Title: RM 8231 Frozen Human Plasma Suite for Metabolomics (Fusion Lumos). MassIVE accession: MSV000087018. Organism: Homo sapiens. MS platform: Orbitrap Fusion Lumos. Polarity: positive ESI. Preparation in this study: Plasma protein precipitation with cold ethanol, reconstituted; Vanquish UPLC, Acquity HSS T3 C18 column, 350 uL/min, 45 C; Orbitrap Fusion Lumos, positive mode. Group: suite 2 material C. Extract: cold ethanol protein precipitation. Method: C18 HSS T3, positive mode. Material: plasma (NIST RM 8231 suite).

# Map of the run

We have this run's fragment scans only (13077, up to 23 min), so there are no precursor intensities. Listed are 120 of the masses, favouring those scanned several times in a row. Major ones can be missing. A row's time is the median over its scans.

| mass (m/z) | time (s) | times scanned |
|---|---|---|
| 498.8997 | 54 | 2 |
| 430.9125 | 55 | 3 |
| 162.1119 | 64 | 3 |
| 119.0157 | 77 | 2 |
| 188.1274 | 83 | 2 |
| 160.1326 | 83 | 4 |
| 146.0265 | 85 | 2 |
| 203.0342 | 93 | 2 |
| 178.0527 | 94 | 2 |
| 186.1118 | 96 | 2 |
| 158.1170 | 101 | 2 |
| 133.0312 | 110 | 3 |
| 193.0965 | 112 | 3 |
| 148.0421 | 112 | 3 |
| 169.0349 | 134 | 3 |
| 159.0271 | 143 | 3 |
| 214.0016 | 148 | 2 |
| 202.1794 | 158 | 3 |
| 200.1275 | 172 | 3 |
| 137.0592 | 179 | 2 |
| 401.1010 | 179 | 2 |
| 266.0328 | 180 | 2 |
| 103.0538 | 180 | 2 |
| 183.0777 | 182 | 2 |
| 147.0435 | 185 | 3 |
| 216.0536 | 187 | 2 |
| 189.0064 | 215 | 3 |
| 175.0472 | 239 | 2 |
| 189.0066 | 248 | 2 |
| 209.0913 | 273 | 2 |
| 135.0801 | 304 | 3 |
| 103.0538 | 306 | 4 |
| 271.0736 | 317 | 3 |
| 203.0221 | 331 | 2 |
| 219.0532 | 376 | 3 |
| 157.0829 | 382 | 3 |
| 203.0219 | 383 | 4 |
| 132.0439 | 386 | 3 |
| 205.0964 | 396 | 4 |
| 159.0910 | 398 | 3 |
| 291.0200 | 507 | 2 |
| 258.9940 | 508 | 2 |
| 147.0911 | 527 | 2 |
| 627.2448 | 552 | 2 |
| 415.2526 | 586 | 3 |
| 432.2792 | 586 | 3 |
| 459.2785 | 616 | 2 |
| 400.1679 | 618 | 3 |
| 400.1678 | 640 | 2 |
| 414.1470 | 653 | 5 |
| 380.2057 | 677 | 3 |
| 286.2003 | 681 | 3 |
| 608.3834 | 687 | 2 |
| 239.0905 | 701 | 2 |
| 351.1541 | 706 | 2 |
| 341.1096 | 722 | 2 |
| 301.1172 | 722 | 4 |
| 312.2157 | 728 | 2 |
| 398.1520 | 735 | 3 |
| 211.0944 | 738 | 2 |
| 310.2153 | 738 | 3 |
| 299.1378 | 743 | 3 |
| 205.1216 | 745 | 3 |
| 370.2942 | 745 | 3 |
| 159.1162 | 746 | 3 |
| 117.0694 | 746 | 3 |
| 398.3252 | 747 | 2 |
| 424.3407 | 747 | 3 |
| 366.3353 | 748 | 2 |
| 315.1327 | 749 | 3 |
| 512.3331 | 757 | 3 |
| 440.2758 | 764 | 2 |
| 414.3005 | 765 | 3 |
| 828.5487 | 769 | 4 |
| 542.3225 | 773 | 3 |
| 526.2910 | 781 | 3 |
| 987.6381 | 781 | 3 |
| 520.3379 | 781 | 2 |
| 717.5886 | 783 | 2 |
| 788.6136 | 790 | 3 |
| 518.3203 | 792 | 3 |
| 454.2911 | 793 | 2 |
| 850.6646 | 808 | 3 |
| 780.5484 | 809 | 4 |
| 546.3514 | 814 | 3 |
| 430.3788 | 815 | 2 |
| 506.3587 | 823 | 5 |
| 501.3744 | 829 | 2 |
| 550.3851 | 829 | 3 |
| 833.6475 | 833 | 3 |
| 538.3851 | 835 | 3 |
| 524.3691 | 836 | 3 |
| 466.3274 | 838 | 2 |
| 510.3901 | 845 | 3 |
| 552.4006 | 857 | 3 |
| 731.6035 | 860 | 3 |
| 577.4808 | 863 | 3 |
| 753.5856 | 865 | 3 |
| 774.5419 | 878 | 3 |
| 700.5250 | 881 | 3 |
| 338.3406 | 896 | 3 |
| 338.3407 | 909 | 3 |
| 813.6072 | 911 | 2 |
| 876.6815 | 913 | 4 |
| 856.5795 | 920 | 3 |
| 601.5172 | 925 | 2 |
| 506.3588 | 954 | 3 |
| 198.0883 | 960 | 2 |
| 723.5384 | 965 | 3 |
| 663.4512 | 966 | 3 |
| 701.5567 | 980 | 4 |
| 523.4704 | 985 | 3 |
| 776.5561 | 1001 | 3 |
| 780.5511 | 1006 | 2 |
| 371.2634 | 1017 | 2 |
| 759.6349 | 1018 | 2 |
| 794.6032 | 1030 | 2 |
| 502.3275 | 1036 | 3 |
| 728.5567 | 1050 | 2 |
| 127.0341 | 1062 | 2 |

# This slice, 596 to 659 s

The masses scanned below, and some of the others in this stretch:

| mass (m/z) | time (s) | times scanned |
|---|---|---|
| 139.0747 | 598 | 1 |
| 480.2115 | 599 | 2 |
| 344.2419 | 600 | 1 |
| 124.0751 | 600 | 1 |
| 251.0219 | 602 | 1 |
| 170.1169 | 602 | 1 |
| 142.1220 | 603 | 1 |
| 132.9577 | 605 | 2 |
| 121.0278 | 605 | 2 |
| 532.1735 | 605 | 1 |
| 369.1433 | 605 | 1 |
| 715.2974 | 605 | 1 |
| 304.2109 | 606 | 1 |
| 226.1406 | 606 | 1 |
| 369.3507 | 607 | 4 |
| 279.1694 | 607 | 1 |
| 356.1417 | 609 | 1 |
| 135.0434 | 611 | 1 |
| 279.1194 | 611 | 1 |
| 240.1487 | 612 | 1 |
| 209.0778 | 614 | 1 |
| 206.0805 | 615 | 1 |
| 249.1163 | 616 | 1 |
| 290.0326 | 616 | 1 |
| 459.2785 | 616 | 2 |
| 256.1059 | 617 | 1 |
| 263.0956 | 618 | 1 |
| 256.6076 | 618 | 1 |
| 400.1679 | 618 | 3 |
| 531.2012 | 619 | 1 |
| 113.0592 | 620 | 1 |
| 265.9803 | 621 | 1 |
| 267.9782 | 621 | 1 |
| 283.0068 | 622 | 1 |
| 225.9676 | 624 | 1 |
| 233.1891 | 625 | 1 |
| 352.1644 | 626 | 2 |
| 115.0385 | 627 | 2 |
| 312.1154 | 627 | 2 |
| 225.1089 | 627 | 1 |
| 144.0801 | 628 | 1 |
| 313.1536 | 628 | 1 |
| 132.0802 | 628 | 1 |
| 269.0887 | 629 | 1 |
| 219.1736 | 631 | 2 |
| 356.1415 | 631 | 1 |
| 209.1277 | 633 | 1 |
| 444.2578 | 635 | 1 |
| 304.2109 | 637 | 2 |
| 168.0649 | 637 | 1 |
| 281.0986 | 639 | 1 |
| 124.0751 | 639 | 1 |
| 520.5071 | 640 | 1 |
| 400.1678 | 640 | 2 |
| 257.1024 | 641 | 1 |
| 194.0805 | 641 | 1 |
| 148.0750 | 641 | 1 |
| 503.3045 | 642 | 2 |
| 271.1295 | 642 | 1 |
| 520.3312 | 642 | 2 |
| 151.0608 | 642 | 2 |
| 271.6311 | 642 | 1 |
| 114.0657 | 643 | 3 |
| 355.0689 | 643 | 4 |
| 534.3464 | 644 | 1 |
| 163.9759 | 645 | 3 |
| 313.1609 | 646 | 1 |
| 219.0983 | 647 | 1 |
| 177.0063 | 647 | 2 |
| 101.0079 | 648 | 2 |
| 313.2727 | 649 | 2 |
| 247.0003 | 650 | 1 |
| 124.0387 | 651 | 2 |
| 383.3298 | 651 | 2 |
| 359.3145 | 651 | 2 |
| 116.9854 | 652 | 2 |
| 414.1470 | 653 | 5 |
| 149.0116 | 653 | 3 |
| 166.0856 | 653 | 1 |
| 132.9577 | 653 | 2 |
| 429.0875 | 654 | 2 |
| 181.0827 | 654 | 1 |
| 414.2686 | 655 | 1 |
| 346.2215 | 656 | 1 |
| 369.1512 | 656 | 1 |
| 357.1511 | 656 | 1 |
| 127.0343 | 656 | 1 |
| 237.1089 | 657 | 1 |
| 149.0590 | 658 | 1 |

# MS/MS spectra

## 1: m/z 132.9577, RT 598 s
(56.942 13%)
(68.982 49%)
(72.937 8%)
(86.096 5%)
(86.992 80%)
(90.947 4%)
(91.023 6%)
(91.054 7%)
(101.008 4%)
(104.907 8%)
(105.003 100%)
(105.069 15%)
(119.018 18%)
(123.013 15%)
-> No formula scored well. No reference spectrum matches.

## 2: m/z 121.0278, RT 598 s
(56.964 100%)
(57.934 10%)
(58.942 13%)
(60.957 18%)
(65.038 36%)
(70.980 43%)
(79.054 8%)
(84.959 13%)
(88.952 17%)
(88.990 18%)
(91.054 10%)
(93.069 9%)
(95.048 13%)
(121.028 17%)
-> Probably not a sample metabolite as such: calcium adduct ion, CaCH9N2O2+.

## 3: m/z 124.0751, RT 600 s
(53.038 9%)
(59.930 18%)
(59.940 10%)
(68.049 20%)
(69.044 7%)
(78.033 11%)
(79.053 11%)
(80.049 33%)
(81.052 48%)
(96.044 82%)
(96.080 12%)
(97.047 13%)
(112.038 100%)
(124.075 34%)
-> Ion C7H10NO+, likely [M+H]+ of C7H9NO; structure open.

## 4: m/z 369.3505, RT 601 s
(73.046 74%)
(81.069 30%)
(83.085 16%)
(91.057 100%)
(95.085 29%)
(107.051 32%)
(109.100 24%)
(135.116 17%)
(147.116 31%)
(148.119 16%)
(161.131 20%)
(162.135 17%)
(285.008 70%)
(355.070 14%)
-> Ion formula C27H45+; adduct and structure open. This scan alone may not settle the call. Much of the strong signal is not assigned to this ion.

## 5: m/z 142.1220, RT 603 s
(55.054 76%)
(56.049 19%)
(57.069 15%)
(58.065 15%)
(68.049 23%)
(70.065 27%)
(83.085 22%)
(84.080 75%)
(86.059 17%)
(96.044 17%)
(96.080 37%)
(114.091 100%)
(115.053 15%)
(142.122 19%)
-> Ion C8H16NO+, likely [M+H]+ of C8H15NO; structure open.
Chance of each structure for C8H17NO2 [M+H-H2O]+:
Pregabalin, CC(C)CC(CN)CC(=O)O 0.11
other 0.89
Peaks:
m/z 142.122 C8H16NO+ (precursor)
m/z 114.091 C6H12NO+ (C2H4 lost)
m/z 96.080 C6H10N+ (C2H6O lost)
m/z 86.059 C4H8NO+ (C4H8 lost)
m/z 84.080 C5H10N+ (C3H6O lost)
m/z 83.085 C6H11+ (C2H5NO lost)
m/z 70.065 C4H8N+ (C4H8O lost)
m/z 68.049 C4H6N+ (C4H10O lost)
m/z 58.065 C3H8N+ (C5H8O lost)
m/z 57.069 C4H9+ (C4H7NO lost)
m/z 56.049 C3H6N+ (C5H10O lost)
m/z 55.054 C4H7+ (C4H9NO lost)

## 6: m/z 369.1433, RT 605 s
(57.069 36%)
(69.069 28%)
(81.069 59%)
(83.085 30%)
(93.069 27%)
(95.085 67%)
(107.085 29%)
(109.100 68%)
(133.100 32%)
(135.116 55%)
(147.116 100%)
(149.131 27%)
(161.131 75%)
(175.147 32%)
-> Ion formula probably C20H21N2O5+. This spectrum alone may not be enough to confirm it.
Peaks:
m/z 161.131 C12H17+
m/z 147.116 C11H15+
m/z 135.116 C10H15+
m/z 133.100 C10H13+
m/z 109.100 C8H13+
m/z 107.085 C8H11+
m/z 95.085 C7H11+
m/z 93.069 C7H9+
m/z 83.085 C6H11+
m/z 81.069 C6H9+
m/z 69.069 C5H9+
m/z 57.069 C4H9+

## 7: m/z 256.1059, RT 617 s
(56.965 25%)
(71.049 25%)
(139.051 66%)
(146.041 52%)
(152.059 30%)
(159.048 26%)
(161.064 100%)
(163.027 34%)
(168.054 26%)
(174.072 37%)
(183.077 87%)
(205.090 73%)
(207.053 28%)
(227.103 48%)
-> Low-mass fragments fit 71.049 C4H7O+. No formula scored well. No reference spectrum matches.

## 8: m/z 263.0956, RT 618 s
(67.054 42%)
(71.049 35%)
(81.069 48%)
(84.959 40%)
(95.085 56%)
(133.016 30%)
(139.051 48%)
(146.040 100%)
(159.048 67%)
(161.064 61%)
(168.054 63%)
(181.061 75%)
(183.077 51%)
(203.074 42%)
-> Losses from the precursor: C2H4O2 to 203.074. Low-mass fragments fit 95.085 C7H11+, 81.069 C6H9+, 71.049 C4H7O+, 67.054 C5H7+. No formula scored well. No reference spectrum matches.

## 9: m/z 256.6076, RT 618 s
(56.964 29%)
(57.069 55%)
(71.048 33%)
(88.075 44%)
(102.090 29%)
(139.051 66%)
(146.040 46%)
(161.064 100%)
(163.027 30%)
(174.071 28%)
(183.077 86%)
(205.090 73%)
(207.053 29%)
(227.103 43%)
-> No formula scored well. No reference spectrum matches.

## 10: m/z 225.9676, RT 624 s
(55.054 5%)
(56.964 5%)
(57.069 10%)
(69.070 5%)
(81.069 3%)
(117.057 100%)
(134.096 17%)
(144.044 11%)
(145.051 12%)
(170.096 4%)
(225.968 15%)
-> No formula scored well. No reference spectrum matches.

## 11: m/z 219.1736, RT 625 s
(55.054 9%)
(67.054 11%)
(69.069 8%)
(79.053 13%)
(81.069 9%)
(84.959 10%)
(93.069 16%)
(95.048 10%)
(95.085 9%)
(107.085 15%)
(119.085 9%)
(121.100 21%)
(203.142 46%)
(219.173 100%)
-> Ion formula C15H23O+; adduct and structure open. This scan alone may not settle the call.
Chance of each structure for C15H24O2 [M+H-H2O]+:
3,5-Di-tert-butyl-4-hydroxybenzyl alcohol, CC(C)(C)c1cc(CO)cc(C(C)(C)C)c1O 0.43
other 0.57
Peaks:
m/z 219.173 C15H23O+ (precursor)
m/z 203.142 C14H19O+ (CH4 lost)
m/z 121.100 C9H13+ (C6H10O lost)
m/z 119.085 C9H11+ (C6H12O lost)
m/z 107.085 C8H11+ (C7H12O lost)
m/z 95.085 C7H11+ (C8H12O lost)
m/z 95.048 C6H7O+ (C9H16 lost)
m/z 93.069 C7H9+ (C8H14O lost)
m/z 81.069 C6H9+ (C9H14O lost)
m/z 79.053 C6H7+ (C9H16O lost)
m/z 69.069 C5H9+ (C10H14O lost)
m/z 67.054 C5H7+ (C10H16O lost)
m/z 55.054 C4H7+ (C11H16O lost)

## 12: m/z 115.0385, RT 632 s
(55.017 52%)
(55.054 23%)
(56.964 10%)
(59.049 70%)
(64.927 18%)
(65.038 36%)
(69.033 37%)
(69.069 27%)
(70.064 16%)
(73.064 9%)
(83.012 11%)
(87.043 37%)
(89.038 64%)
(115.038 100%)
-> Losses from the precursor: CO to 87.043, CH4O to 83.012, CH2O2 to 69.033, C2H4O2 to 55.017. Low-mass fragments fit 87.043 C4H7O2+, 83.012 C4H3O2+, 69.033 C4H5O+, 65.038 C5H5+, 59.049 C3H7O+, 55.054 C4H7+, 55.017 C3H3O+. No formula scored well. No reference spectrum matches.

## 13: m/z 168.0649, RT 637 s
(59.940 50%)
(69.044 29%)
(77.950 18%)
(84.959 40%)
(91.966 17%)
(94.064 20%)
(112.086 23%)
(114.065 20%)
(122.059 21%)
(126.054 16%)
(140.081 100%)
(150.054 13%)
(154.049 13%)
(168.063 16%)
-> Ion formula probably C8H10NO3+. Much of the strong signal is not assigned to this ion.

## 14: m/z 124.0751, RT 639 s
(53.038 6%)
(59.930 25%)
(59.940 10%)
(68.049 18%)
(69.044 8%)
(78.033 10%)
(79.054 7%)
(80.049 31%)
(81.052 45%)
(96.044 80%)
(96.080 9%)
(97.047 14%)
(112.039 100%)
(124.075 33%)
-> Ion C7H10NO+, likely [M+H]+ of C7H9NO; structure open.

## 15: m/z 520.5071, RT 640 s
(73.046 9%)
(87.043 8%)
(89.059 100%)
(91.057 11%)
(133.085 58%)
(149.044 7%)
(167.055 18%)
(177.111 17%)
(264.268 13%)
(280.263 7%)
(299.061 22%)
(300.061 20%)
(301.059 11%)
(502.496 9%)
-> Ion formula probably C34H66NO2+. Much of the strong signal is not assigned to this ion.

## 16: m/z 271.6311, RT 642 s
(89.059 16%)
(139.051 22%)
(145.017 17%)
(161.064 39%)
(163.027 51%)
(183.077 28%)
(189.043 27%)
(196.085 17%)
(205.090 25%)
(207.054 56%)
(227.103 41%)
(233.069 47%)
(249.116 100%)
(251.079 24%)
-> No formula scored well. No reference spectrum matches.

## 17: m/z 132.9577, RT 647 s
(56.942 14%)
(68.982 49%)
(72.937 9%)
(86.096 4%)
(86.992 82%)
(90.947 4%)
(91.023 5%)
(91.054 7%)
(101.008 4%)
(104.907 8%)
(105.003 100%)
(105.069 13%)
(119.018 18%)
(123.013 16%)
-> No formula scored well. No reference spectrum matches.

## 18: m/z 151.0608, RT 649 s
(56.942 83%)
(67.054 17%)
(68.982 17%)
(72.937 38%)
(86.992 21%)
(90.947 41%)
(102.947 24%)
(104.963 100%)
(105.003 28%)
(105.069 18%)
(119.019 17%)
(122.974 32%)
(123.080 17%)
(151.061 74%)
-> Ion formula probably C6H7N4O+. This spectrum alone may not be enough to confirm it. Much of the strong signal is not assigned to this ion.

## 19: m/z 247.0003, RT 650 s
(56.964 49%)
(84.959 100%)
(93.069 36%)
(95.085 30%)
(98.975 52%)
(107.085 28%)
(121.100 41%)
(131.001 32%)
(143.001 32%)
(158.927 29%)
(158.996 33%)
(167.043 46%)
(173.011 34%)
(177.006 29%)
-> Losses from the precursor: SO3 to 167.043. No formula scored well. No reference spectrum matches.

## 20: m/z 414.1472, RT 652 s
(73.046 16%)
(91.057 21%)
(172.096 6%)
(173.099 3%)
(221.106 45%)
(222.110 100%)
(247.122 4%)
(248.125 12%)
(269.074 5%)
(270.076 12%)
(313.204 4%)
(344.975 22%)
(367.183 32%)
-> Ion formula probably C21H24N3O4S+. This scan alone may not settle the call. Much of the strong signal is not assigned to this ion.

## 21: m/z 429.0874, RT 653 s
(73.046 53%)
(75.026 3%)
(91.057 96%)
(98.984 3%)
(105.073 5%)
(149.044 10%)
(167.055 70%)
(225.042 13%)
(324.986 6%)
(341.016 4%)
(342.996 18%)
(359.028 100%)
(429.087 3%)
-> Likely siloxane background ion.

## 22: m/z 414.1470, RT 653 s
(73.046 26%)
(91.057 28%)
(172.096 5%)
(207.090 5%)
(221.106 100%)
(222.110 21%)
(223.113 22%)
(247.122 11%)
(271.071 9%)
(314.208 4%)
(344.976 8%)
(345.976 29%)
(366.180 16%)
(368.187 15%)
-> Ion C21H24N3O4S+, likely [M+H]+ of C21H23N3O4S; structure open.

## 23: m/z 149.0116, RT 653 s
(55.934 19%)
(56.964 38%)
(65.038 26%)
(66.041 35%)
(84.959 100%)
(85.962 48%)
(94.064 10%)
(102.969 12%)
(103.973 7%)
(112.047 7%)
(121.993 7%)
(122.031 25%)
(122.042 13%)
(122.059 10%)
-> Probably not a sample metabolite as such: calcium adduct ion, CaC3H9O4+. This scan alone may not settle the call.

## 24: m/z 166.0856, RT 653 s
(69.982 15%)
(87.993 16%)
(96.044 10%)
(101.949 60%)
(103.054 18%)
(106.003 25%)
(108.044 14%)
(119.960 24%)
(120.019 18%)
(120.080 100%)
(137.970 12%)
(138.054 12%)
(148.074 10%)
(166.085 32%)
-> [M+H]+ of C9H11NO2; best candidate, uncertain: Phenylalanine, NC(Cc1ccccc1)C(=O)O.
Chance of each structure for C9H11NO2 [M+H]+:
Phenylalanine, NC(Cc1ccccc1)C(=O)O 0.59
other 0.41
Peaks:
m/z 166.085 C9H12NO2+ (precursor)
m/z 148.074 C9H10NO+ (H2O lost)
m/z 138.054 C7H8NO2+ (C2H4 lost)
m/z 120.080 C8H10N+ (CH2O2 lost)
m/z 120.019 C7H4O2+•
m/z 108.044 C6H6NO+ (C3H6O lost)
m/z 103.054 C8H7+ (CH5NO2 lost)
m/z 96.044 C5H6NO+ (C4H6O lost)

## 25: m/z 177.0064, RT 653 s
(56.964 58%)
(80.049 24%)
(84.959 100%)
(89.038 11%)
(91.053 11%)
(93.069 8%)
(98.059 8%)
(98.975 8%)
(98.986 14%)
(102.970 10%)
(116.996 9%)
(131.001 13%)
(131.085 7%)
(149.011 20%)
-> Probably not a sample metabolite as such: calcium adduct ion, CaC4H9O5+.

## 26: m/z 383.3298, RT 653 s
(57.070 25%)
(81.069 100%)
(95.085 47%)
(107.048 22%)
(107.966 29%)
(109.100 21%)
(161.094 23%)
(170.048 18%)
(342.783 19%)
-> Ion C27H43O+, likely [M+H]+ of C27H42O; structure open.
Chance of each structure for C27H42O [M+H]+:
3,5-cholestadien-7-one, CC(C)CCCC(C)C1CCC2C3C(=O)C=C4C=CCCC4(C)C3CCC12C 0.31
CC(C)CCCC(C)C1CCC2C3CCC4=CC=CC(=O)C4(C)C3CCC12C 0.04
CC(C)CCCC(C)C1CCC2C3C(C=O)=C4C=CCCC4(C)C3CCC12C 0.04
other 0.61
Peaks:
m/z 109.100 C8H13+
m/z 107.048 C7H7O+
m/z 95.085 C7H11+
m/z 81.069 C6H9+
m/z 57.070 C4H9+

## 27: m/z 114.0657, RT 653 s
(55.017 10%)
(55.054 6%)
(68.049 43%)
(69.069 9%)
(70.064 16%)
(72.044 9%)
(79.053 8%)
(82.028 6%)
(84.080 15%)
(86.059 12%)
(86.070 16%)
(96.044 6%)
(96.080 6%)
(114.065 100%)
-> Ion C4H8N3O+, likely [M+H]+ of C4H7N3O; structure open.

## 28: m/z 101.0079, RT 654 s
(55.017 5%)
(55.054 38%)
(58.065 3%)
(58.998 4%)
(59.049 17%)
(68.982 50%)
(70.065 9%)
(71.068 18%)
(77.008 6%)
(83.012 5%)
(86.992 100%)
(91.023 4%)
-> Probably not a sample metabolite as such: magnesium adduct ion, MgC2H5O3+.

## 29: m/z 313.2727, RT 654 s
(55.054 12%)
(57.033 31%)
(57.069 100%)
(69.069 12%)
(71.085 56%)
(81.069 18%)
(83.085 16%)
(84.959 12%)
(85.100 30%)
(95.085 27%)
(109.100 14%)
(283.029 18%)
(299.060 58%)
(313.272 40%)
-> Tentatively the lipid MG 16:0 (C19H38O4, [M+H-H2O]+).
Peaks:
m/z 313.272 C19H37O3+ (precursor)
m/z 109.100 C8H13+
m/z 95.085 C7H11+
m/z 85.100 C6H13+
m/z 83.085 C6H11+
m/z 81.069 C6H9+
m/z 71.085 C5H11+
m/z 69.069 C5H9+
m/z 57.069 C4H9+
m/z 57.033 C3H5O+
m/z 55.054 C4H7+

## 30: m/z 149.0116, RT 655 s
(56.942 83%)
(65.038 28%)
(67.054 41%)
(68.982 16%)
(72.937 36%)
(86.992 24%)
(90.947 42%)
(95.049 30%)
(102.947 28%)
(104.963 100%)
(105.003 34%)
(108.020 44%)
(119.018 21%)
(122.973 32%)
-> Probably not a sample metabolite as such: iron adduct ion, FeCH9N4O+.

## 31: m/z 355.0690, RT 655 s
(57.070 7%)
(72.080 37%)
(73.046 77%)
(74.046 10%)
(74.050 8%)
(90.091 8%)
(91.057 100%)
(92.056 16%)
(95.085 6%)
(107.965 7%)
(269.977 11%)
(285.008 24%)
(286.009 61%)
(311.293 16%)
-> Likely metal adduct ion. This scan alone may not settle the call.

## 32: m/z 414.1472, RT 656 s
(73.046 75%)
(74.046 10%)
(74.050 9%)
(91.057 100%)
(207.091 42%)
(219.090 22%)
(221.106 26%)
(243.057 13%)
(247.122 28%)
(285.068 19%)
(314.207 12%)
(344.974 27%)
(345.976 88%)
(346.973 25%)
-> Ion formula probably C21H24N3O4S+. This scan alone may not settle the call.

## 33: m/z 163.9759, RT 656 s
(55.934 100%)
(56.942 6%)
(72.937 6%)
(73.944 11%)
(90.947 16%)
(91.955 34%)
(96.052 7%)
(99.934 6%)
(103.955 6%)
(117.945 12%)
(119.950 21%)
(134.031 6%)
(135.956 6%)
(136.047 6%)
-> Likely inorganic or metal-containing ion.

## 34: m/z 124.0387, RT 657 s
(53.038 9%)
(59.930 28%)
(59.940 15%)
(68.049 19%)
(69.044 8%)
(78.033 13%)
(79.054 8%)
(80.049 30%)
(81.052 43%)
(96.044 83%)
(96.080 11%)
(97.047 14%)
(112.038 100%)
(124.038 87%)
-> Ion C6H6NO2+, likely [M+H]+ of C6H5NO2; structure open.
Peaks:
m/z 124.038 C6H6NO2+ (precursor)
m/z 96.044 C5H6NO+ (CO lost)
m/z 80.049 C5H6N+ (CO2 lost)
m/z 78.033 C5H4N+ (CH2O2 lost)
m/z 68.049 C4H6N+ (C2O2 lost)
m/z 53.038 C4H5+ (C2HNO2 lost)

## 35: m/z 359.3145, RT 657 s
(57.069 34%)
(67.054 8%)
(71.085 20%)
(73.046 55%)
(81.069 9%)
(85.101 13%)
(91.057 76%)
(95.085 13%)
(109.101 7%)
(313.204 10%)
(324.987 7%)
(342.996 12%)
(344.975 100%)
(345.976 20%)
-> Ion formula C21H43O4+; adduct and structure open. Much of the strong signal is not assigned to this ion.

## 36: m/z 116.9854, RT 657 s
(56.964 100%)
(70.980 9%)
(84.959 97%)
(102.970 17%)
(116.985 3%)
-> Likely inorganic or metal-containing ion.

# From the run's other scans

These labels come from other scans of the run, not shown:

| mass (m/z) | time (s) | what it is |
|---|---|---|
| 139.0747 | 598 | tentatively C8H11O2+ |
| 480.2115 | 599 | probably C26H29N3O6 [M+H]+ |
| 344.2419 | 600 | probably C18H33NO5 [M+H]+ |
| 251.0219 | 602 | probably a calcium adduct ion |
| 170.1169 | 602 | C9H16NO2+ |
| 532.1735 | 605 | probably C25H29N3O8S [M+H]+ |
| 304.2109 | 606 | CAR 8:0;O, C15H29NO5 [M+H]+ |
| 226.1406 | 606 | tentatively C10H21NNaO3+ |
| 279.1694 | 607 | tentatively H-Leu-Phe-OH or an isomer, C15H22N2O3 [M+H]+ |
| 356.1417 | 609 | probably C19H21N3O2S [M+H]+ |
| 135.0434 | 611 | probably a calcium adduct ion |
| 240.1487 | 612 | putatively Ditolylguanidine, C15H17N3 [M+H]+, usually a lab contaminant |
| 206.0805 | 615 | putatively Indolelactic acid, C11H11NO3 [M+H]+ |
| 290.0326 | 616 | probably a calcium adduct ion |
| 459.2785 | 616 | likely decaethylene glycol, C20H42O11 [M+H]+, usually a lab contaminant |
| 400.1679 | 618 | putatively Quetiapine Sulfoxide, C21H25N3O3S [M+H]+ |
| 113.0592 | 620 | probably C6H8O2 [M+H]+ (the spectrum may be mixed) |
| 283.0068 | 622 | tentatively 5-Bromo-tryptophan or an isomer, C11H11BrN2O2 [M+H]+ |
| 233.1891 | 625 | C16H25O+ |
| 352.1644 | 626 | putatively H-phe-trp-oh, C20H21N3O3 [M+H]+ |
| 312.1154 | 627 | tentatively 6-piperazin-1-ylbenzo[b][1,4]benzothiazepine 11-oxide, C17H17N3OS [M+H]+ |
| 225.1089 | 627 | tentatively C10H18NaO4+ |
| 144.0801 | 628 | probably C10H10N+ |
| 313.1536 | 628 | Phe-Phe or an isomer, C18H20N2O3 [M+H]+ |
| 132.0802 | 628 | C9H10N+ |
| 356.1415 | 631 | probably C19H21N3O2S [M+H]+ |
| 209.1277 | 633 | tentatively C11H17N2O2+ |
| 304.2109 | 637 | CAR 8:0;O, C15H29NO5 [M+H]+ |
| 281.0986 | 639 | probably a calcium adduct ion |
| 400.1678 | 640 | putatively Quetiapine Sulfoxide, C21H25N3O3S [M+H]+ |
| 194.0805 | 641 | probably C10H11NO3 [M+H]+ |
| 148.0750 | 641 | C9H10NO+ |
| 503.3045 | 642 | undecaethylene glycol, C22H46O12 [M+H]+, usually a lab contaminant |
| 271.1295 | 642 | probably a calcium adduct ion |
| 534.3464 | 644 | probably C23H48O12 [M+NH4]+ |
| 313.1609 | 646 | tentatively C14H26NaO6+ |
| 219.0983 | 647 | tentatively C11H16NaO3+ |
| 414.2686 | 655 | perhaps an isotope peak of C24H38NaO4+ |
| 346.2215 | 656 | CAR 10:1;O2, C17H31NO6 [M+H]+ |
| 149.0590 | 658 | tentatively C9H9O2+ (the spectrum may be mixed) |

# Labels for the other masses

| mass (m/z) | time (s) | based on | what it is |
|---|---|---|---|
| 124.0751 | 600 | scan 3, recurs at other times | probably C7H9NO [M+H]+ (perhaps background, or a peak's tail) |
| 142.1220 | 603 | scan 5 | probably C8H15NO [M+H]+ |
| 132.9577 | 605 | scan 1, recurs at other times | unlabelled (perhaps background, or a peak's tail) |
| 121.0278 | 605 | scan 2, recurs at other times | probably a calcium adduct ion (perhaps background, or a peak's tail) |
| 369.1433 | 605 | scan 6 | tentatively C20H21N2O5+ |
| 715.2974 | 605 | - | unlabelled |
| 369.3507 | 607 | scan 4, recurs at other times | probably C27H45+ (the spectrum may be mixed) (perhaps background, or a peak's tail) |
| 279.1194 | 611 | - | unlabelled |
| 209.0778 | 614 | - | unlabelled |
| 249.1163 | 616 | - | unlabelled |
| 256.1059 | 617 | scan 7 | unlabelled |
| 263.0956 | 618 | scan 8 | unlabelled |
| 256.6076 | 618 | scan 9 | unlabelled |
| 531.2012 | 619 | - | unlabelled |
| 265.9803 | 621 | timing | probably [M+H-NH3]+ of the molecule that gives 283.0068 (tentatively 5-Bromo-tryptophan or an isomer) |
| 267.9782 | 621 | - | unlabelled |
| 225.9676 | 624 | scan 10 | unlabelled |
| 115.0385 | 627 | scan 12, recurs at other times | unlabelled (perhaps background, or a peak's tail) |
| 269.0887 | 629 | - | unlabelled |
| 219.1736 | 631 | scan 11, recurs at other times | probably C15H23O+ (perhaps background, or a peak's tail) |
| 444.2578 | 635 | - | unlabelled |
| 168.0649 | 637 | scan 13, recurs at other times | tentatively C8H10NO3+ (the spectrum may be mixed) (perhaps background, or a peak's tail) |
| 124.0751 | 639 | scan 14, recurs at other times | probably C7H9NO [M+H]+ (perhaps background, or a peak's tail) |
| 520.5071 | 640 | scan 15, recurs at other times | tentatively C34H66NO2+ (the spectrum may be mixed) (perhaps background, or a peak's tail) |
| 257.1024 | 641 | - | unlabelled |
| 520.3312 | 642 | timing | probably [M+NH4]+ of the molecule that gives 503.3045 (undecaethylene glycol), usually a lab contaminant |
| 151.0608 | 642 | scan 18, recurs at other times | tentatively C6H7N4O+ (the spectrum may be mixed) (perhaps background, or a peak's tail) |
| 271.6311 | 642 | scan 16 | unlabelled |
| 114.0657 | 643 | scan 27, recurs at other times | probably C4H7N3O [M+H]+ (perhaps background, or a peak's tail) |
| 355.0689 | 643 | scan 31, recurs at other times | probably a metal adduct ion (perhaps background, or a peak's tail) |
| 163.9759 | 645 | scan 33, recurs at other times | probably an inorganic or metal-containing ion (perhaps background, or a peak's tail) |
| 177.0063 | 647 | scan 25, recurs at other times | probably a calcium adduct ion (perhaps background, or a peak's tail) |
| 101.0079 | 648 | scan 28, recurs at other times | probably a magnesium adduct ion (perhaps background, or a peak's tail) |
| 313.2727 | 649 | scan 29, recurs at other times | tentatively MG 16:0, C19H38O4 [M+H-H2O]+ (perhaps background, or a peak's tail) |
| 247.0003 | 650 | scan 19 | unlabelled |
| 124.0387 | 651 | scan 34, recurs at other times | probably C6H5NO2 [M+H]+ (perhaps background, or a peak's tail) |
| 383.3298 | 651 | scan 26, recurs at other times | probably C27H42O [M+H]+ (perhaps background, or a peak's tail) |
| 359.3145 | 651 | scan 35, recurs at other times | probably C21H43O4+ (the spectrum may be mixed) (perhaps background, or a peak's tail) |
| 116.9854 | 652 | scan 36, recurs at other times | probably an inorganic or metal-containing ion (perhaps background, or a peak's tail) |
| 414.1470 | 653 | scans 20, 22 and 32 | probably C21H23N3O4S [M+H]+ |
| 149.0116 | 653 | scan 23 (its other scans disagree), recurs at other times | probably a calcium adduct ion (perhaps background, or a peak's tail) |
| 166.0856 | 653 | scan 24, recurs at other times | tentatively Phenylalanine, C9H11NO2 [M+H]+ (perhaps background, or a peak's tail) |
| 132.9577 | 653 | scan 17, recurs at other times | unlabelled (perhaps background, or a peak's tail) |
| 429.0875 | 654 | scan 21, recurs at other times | probably a siloxane background ion (perhaps background, or a peak's tail) |
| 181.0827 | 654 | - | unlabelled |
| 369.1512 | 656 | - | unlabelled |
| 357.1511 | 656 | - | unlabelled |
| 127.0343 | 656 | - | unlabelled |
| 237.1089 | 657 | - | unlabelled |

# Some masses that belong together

- At 622 s, 2 masses probably come from one molecule, tentatively 5-Bromo-tryptophan or an isomer (C11H11BrN2O2): 283.0068 [M+H]+ and 265.9803 [M+H-NH3]+.
- At 642 s, 2 masses probably come from one molecule, undecaethylene glycol (C22H46O12), usually a lab contaminant: 503.3045 [M+H]+ and 520.3312 [M+NH4]+.